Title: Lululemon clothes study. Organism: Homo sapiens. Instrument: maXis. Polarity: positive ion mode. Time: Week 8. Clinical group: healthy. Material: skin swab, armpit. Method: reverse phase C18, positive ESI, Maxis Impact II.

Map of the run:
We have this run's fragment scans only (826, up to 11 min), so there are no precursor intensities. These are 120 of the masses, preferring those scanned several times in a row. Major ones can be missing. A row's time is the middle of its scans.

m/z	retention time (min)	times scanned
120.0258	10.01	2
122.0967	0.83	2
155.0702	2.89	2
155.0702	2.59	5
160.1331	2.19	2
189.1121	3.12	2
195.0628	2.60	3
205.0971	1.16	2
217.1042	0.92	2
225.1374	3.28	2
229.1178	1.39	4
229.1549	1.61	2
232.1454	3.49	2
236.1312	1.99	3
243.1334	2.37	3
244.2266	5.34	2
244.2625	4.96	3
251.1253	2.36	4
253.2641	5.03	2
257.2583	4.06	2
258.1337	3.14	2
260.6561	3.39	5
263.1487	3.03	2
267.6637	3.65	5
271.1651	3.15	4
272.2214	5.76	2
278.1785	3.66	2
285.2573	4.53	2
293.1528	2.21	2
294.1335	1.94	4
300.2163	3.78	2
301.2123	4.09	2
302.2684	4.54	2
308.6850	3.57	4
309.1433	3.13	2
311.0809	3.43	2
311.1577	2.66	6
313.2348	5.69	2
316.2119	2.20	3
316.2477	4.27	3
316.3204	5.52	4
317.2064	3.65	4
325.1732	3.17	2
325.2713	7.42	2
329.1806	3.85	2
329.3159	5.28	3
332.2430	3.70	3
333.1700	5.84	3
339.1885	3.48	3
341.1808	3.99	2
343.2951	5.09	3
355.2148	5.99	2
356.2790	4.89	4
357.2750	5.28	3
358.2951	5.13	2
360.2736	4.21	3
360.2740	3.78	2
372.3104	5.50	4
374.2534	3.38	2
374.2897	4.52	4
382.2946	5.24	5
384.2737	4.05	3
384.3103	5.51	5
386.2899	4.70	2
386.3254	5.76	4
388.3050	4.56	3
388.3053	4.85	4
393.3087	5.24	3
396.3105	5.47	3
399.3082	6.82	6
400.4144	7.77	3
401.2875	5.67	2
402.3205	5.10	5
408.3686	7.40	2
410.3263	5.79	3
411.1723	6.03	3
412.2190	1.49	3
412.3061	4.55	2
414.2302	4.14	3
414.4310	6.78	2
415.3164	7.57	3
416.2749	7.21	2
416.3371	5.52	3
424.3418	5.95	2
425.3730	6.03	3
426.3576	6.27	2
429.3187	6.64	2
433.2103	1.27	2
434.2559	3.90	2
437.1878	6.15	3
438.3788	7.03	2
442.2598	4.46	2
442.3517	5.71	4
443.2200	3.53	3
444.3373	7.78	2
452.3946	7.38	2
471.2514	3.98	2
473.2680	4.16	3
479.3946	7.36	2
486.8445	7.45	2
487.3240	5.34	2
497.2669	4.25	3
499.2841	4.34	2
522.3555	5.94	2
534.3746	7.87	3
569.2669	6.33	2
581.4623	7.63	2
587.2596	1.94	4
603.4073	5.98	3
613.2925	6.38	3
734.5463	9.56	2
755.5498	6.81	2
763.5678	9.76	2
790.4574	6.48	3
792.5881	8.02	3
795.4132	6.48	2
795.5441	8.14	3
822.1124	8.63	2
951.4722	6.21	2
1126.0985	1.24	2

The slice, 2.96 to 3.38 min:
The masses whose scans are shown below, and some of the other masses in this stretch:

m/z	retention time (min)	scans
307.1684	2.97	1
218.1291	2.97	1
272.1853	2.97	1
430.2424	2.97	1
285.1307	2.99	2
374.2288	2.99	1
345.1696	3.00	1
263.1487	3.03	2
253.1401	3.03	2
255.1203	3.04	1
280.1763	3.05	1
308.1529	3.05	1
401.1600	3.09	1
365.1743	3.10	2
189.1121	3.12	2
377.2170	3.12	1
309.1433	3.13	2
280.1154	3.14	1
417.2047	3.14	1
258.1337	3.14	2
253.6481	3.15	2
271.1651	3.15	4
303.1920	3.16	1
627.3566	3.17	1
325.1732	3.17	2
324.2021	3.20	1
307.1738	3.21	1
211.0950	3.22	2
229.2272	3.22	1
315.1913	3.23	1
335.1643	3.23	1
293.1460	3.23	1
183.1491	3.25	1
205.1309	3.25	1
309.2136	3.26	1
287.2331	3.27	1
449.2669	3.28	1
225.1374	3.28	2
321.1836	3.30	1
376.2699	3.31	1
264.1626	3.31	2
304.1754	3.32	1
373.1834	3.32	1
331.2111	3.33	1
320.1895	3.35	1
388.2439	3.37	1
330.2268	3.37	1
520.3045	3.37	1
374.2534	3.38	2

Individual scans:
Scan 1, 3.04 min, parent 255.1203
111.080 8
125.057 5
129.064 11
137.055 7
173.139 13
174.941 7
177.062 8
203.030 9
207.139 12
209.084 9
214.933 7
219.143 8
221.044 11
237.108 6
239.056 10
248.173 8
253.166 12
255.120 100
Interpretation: Tentative composition C11H20NaO5+. Another ion of the same compound would help confirm this.

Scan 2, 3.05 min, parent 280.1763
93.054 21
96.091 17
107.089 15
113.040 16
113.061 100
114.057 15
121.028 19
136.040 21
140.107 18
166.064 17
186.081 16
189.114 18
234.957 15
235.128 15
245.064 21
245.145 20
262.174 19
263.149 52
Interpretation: Tentative composition C12H26NO6+. A better scan would help confirm this. (p = 0.73).
Peak formulas, by exact mass: 93.054: C3H9O3+; 113.040: C9H5+; 113.061: C6H9O2+; 114.057: C5H8NO2+; 121.028: C7H5O2+; 136.040: C7H6NO2+; 140.107: C8H14NO+; 189.114: C9H17O4+ loss of C3H9NO2; 263.149: C12H23O6+ loss of NH3

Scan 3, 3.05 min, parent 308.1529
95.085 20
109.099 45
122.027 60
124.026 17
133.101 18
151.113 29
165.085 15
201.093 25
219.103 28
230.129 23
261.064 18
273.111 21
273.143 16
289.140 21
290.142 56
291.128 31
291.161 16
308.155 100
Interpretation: Tentative composition C13H26NO5S+. (p = 0.57).
Peak formulas, by exact mass: 95.085: C7H11+; 109.099: C8H13+; 122.027: C3H8NO2S+; 124.026: C2H6NO5+; 133.101: C10H13+; 151.113: C10H15O+; 201.093: C10H17O2S+; 219.103: C10H19O3S+ loss of C3H7NO2; 290.142: C13H24NO4S+ loss of H2O; 291.128: C13H23O5S+ loss of NH3; 308.155: C13H26NO5S+ (precursor)

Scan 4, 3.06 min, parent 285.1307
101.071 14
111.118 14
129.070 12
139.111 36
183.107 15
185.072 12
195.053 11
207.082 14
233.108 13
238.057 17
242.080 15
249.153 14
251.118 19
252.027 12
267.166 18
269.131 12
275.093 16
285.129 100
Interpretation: Tentative composition C12H22NaO6+. Another ion of the same compound would help confirm this.

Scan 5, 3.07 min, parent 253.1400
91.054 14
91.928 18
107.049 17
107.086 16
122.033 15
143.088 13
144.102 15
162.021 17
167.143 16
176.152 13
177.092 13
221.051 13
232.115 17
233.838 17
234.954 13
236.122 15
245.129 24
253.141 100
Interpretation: Tentative composition C12H22NaO4+. A better scan would help confirm this.

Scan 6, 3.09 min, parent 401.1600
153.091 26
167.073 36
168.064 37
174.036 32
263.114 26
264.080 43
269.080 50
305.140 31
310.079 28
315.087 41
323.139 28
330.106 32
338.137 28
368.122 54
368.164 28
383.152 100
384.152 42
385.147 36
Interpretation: Tentative composition C22H25O7+. (p = 0.54).
Peak formulas, by exact mass: 153.091: C9H13O2+; 263.114: C11H19O7+; 269.080: C16H13O4+; 305.140: C17H21O5+ loss of C5H4O2; 315.087: C17H15O6+ loss of C5H10O; 383.152: C22H23O6+ loss of H2O

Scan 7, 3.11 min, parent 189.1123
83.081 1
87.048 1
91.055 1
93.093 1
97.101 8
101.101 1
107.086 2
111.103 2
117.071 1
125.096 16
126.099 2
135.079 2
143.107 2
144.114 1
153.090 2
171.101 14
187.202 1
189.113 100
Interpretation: Tentative: Azelaic acid (C9H16O4, [M+H]+), O=C(O)CCCCCCCC(=O)O, or a close isomer. Lipid shorthand: FA 9:1;O2.
Peak formulas, by exact mass: 97.101: C7H13+ loss of C2H4O4; 107.086: C8H11+; 125.096: C8H13O+ loss of CH2O2 + H2O; 135.079: C9H11O+ loss of 3 H2O; 143.107: C8H15O2+ loss of CH2O2; 153.090: C9H13O2+ loss of 2 H2O; 171.101: C9H15O3+ loss of H2O; 189.113: C9H17O4+ (precursor)

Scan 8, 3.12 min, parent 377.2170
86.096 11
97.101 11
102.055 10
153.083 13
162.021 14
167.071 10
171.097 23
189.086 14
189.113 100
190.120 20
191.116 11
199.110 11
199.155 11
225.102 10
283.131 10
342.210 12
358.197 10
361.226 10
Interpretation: Comes out with scan 7, and together they fit one molecule, C9H16O4, as [M+H]+ there and [2M+H]+ here. Going by this scan only: Possibly a dimer of the ion at 189.113. By mass alone: 102.055 C4H8NO2+, 97.101 C7H13+, 86.096 C5H12N+. Formula: undetermined. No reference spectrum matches.

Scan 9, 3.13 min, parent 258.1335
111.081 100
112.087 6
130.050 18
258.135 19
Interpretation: Ion C12H20NO5+, likely [M+H]+ of C12H19NO5; structure open. (p = 0.74). Likely class: Carboxylic acids and derivatives. A better scan would help confirm this.
Peak formulas, by exact mass: 111.081: C7H11O+; 130.050: C5H8NO3+; 258.135: C12H20NO5+ (precursor)
Ranked candidates for C12H19NO5 [M+H]+: 2-[[(E)-hept-5-enoyl]amino]pentanedioic acid, CC=CCCCC(=O)NC(CCC(=O)O)C(=O)O (0.14); 2-(hept-6-enoylamino)pentanedioic acid, C=CCCCCC(=O)NC(CCC(=O)O)C(=O)O (0.13); 2-[[(E)-hept-2-enoyl]amino]pentanedioic acid, CCCCC=CC(=O)NC(CCC(=O)O)C(=O)O (0.09); other (0.64)

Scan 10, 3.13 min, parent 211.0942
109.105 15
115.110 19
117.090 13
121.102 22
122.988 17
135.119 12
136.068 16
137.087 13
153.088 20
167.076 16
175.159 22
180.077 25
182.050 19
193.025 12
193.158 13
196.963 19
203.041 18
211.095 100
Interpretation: Tentative composition C11H15O4+. A better scan would help confirm this. Some main peaks are unassigned, so the spectrum may be mixed.

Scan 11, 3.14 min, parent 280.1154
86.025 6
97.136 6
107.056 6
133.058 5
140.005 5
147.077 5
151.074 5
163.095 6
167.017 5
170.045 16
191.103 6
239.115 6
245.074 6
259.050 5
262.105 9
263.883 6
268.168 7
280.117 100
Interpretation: Appears at about the same time as scan 9, and the two masses fit one molecule, C12H19NO5, as [M+H]+ there and [M+Na]+ here. So this ion is probably C12H19NNaO5+.

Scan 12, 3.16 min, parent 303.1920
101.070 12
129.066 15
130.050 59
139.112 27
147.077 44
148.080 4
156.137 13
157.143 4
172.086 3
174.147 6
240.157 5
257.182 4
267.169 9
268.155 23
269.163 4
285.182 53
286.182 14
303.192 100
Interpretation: Ion C14H27N2O5+, likely [M+H]+ of C14H26N2O5; structure open. (p = 0.97).
Peak formulas, by exact mass: 101.070: C4H9N2O+; 129.066: C5H9N2O2+; 130.050: C5H8NO3+; 139.112: C9H15O+; 147.077: C5H11N2O3+; 156.137: C9H18NO+; 174.147: C9H20NO2+; 240.157: C13H22NO3+ loss of CH5NO2; 267.169: C14H23N2O3+ loss of 2 H2O; 268.155: C14H22NO4+ loss of H2O + NH3; 285.182: C14H25N2O4+ loss of H2O; 303.192: C14H27N2O5+ (precursor)

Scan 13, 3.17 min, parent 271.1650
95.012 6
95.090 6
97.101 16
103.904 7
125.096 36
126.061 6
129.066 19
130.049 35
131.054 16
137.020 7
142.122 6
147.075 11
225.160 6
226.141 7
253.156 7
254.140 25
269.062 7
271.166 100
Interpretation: The ion is C13H23N2O4+. (p = 0.99).
Peak formulas, by exact mass: 95.012: C5H3O2+; 97.101: C7H13+; 125.096: C8H13O+; 129.066: C5H9N2O2+; 130.049: C5H8NO3+; 142.122: C8H16NO+; 147.075: C5H11N2O3+; 225.160: C12H21N2O2+ loss of CH2O2; 226.141: C12H20NO3+ loss of CH3NO; 253.156: C13H21N2O3+ loss of H2O; 254.140: C13H20NO4+ loss of NH3; 271.166: C13H23N2O4+ (precursor)

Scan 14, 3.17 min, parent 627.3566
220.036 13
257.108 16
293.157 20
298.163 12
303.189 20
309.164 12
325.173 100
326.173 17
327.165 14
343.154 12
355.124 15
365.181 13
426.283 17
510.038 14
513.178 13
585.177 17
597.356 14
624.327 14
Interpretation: Elutes with scan 12, and the two masses fit one molecule, C14H26N2O5, as [M+H]+ there and [2M+Na]+ here. That would make the ion C28H52N4NaO10+.
Peak formulas, by exact mass: 355.124: C12H20N4NaO7+

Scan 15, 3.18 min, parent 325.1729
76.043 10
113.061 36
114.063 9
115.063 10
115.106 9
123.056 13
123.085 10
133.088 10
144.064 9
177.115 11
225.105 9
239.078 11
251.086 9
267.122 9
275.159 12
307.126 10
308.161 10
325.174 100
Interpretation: Elutes with scan 12, and together they fit one molecule, C14H26N2O5, as [M+H]+ there and [M+Na]+ here. That would make the ion C14H26N2NaO5+.

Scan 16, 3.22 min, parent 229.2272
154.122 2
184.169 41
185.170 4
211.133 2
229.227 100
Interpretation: Ion C13H29N2O+, likely [M+H]+ of C13H28N2O; structure open. A better scan would help confirm this. (p = 0.85).
Peak formulas, by exact mass: 184.169: C11H22NO+ loss of C2H7N; 229.227: C13H29N2O+ (precursor)
Ranked candidates for C13H28N2O [M+H]+: N-[3-(dimethylamino)propyl]octanamide, CCCCCCCC(=O)NCCCN(C)C (0.25); N-[2-(dimethylamino)ethyl]nonanamide, CCCCCCCCC(=O)NCCN(C)C (0.20); other (0.55)

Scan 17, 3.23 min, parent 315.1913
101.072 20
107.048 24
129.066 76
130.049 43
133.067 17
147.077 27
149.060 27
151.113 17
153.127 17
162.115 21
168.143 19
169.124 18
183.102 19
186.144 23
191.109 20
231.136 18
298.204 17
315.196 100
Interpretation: Ion C15H27N2O5+, likely [M+H]+ of C15H26N2O5; structure open. A better scan would help confirm this. (p = 0.72).
Peak formulas, by exact mass: 101.072: C4H9N2O+; 107.048: C7H7O+; 129.066: C5H9N2O2+; 130.049: C5H8NO3+; 133.067: C9H9O+; 147.077: C5H11N2O3+; 149.060: C9H9O2+; 151.113: C10H15O+; 153.127: C10H17O+; 169.124: C10H17O2+; 183.102: C10H15O3+; 191.109: C12H15O2+

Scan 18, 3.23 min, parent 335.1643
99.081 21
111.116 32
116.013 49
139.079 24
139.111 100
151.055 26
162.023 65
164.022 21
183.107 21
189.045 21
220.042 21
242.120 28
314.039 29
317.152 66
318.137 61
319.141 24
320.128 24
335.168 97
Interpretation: Mass differences fit NH3 to 318.137, H2O to 317.152. By mass alone: 111.116 C8H15+. Tentative formulas, best first: C14H27N2O5S+ 0.31. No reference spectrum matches.

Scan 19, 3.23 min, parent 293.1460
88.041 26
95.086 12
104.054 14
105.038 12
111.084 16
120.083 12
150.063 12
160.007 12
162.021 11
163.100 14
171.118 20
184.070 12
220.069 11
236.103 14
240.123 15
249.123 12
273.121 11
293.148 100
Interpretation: By mass alone: 95.086 C7H11+, 88.041 C3H6NO2+. Formula: undetermined. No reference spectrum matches.

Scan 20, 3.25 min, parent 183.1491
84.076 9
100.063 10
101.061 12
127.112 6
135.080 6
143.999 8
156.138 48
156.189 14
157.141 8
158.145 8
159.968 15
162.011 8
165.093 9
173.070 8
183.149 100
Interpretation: The ion is C10H19N2O+. A better scan would help confirm this.

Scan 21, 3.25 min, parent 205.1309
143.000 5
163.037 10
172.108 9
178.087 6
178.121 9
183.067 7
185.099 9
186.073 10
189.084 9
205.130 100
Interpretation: Tentative composition C10H18N2NaO+. A better scan would help confirm this.

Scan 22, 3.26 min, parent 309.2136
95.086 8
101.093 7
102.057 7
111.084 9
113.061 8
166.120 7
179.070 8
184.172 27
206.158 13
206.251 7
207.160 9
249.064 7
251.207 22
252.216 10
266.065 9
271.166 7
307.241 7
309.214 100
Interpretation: Tentative composition C15H30N2NaO3+. Another ion of the same compound would help confirm this.

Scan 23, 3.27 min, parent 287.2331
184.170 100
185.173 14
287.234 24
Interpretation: [M+H]+ of C15H30N2O3, probably carboxymethyl-dimethyl-[3-(octanoylamino)propyl]azanium, CCCCCCCC(=O)NCCC[N+](C)(C)CC(=O)[O-]. (p = 0.82).
Peak formulas, by exact mass: 184.170: C11H22NO+; 287.234: C15H31N2O3+ (precursor)
Ranked candidates for C15H30N2O3 [M+H]+: carboxymethyl-dimethyl-[3-(octanoylamino)propyl]azanium, CCCCCCCC(=O)NCCC[N+](C)(C)CC(=O)[O-] (0.82); other (0.18)

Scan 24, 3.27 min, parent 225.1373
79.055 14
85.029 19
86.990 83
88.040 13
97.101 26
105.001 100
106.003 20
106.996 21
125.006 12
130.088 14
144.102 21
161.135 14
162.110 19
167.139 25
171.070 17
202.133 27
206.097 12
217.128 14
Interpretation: By mass alone: 130.088 C6H12NO2+, 97.101 C7H13+, 88.040 C3H6NO2+, 79.055 C6H7+. Formula: undetermined. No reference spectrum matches.

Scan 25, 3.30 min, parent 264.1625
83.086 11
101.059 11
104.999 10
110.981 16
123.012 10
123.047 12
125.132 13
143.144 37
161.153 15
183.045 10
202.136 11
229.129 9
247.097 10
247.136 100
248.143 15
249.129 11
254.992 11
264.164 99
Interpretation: Tentative composition C12H26NO3S+. (p = 0.54).
Peak formulas, by exact mass: 83.086: C6H11+; 101.059: C5H9O2+; 123.012: C3H7O3S+; 123.047: C4H11O2S+; 125.132: C9H17+; 143.144: C9H19O+; 161.153: C9H21O2+; 247.136: C12H23O3S+ loss of NH3; 264.164: C12H26NO3S+ (precursor)

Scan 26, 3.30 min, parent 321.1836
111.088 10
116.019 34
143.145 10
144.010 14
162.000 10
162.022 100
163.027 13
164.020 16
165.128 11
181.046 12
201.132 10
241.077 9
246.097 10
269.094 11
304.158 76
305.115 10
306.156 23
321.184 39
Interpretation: Mass differences fit NH3 to 304.158. By mass alone: 143.145 C9H19O+. Formula: undetermined. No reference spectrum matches.

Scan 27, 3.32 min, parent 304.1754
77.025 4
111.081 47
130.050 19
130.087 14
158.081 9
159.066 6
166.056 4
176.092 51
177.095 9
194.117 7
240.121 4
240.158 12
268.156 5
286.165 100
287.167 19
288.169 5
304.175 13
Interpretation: Tentative composition C14H26NO6+. (p = 0.57).
Peak formulas, by exact mass: 111.081: C7H11O+; 130.050: C5H8NO3+; 130.087: C6H12NO2+; 158.081: C7H12NO3+; 159.066: C7H11O4+; 176.092: C7H14NO4+; 194.117: C11H16NO2+; 240.121: C12H18NO4+; 240.158: C13H22NO3+ loss of CH2O2 + H2O; 268.156: C14H22NO4+ loss of 2 H2O; 286.165: C14H24NO5+ loss of H2O; 304.175: C14H26NO6+ (precursor)

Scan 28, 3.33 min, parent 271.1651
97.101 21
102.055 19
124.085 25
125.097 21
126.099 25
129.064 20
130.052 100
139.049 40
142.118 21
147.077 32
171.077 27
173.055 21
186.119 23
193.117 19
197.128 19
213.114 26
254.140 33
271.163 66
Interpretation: Ion C13H23N2O4+, likely [M+H]+ of C13H22N2O4; structure open. (p = 0.81). Likely class: Carboxylic acids and derivatives.
Peak formulas, by exact mass: 97.101: C7H13+; 102.055: C4H8NO2+; 125.097: C8H13O+; 129.064: C5H9N2O2+; 139.049: C6H7N2O2+; 147.077: C5H11N2O3+; 171.077: C7H11N2O3+; 173.055: C6H9N2O4+ loss of C7H14; 193.117: C7H17N2O4+ loss of C6H6; 197.128: C10H17N2O2+ loss of C3H6O2; 213.114: C11H17O4+ loss of C2H6N2; 254.140: C13H20NO4+ loss of NH3; 271.163: C13H23N2O4+ (precursor)

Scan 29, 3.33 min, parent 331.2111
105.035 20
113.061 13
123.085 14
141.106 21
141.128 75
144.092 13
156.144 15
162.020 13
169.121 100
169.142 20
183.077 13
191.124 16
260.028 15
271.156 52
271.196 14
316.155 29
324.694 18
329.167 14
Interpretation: Tentative composition C15H32NaO6+. Another ion of the same compound would help confirm this.

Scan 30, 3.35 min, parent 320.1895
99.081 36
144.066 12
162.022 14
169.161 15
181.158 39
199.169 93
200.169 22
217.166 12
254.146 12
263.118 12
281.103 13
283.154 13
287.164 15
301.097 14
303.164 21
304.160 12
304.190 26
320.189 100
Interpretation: Mass differences fit NH3 to 303.164. By mass alone: 169.161 C11H21O+. Tentative formulas, best first: C15H30NO4S+ 0.23. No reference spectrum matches.

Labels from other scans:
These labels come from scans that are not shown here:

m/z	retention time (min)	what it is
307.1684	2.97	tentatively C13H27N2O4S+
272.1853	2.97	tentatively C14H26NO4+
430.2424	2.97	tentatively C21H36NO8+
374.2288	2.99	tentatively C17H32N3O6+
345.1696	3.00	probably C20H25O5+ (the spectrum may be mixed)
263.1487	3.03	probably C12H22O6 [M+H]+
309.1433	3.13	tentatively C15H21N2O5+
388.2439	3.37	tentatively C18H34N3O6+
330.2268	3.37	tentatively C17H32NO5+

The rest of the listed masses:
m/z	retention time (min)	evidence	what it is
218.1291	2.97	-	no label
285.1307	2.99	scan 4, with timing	probably [M+Na]+ of the molecule that gives 263.1487 (C12H22O6)
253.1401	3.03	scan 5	tentatively C12H22NaO4+
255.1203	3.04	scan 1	tentatively C11H20NaO5+
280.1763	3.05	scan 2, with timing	probably [M+NH4]+ of the molecule that gives 263.1487 (C12H22O6)
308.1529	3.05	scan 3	tentatively C13H26NO5S+
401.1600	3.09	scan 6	tentatively C22H25O7+
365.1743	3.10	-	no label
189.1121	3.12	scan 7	tentatively Azelaic acid or an isomer, C9H16O4 [M+H]+
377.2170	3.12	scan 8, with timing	probably [2M+H]+ of the molecule that gives 189.1121 (tentatively Azelaic acid or an isomer)
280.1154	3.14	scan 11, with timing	probably [M+Na]+ of the molecule that gives 258.1337 (C12H19NO5)
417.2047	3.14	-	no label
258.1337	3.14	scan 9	probably C12H19NO5 [M+H]+
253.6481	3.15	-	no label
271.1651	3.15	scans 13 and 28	probably C13H22N2O4 [M+H]+
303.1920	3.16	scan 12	probably C14H26N2O5 [M+H]+
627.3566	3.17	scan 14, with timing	probably [2M+Na]+ of the molecule that gives 303.1920 (C14H26N2O5)
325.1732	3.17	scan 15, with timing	probably [M+Na]+ of the molecule that gives 303.1920 (C14H26N2O5)
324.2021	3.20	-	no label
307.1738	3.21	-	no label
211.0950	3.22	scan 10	tentatively C11H15O4+ (the spectrum may be mixed)
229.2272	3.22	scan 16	probably C13H28N2O [M+H]+
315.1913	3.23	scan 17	probably C15H26N2O5 [M+H]+
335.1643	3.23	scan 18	no label
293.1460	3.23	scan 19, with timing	probably [M+Na]+ of the molecule that gives 271.1651 (C13H22N2O4)
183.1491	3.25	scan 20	probably C10H19N2O+
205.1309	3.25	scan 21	tentatively C10H18N2NaO+
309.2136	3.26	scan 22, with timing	probably [M+Na]+ of the molecule that gives 287.2331 (C15H30N2O3), usually a lab contaminant
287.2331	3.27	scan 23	likely carboxymethyl-dimethyl-[3-(octanoylamino)propyl]azanium, C15H30N2O3 [M+H]+, usually a lab contaminant
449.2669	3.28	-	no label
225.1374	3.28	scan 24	no label
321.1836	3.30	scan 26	no label
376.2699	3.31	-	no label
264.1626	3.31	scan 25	tentatively C12H26NO3S+
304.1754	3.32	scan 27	tentatively C14H26NO6+
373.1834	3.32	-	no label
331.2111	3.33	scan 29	tentatively C15H32NaO6+
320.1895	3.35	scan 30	no label
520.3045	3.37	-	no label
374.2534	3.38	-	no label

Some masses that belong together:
- At 3.03 min, 3 masses probably come from one molecule, C12H22O6: 263.1487 [M+H]+, 285.1307 [M+Na]+ and 280.1763 [M+NH4]+.
- At 3.12 min, 2 masses probably come from one molecule, tentatively Azelaic acid or an isomer (C9H16O4): 189.1121 [M+H]+ and 377.2170 [2M+H]+.
- At 3.14 min, 2 masses probably come from one molecule, C12H19NO5: 258.1337 [M+H]+ and 280.1154 [M+Na]+.
- At 3.15 min, 2 masses probably come from one molecule, C13H22N2O4: 271.1651 [M+H]+ and 293.1460 [M+Na]+.
- At 3.16 min, 3 masses probably come from one molecule, C14H26N2O5: 303.1920 [M+H]+, 325.1732 [M+Na]+ and 627.3566 [2M+Na]+.
- At 3.27 min, 2 masses probably come from one molecule, likely carboxymethyl-dimethyl-[3-(octanoylamino)propyl]azanium (C15H30N2O3), usually a lab contaminant: 287.2331 [M+H]+ and 309.2136 [M+Na]+.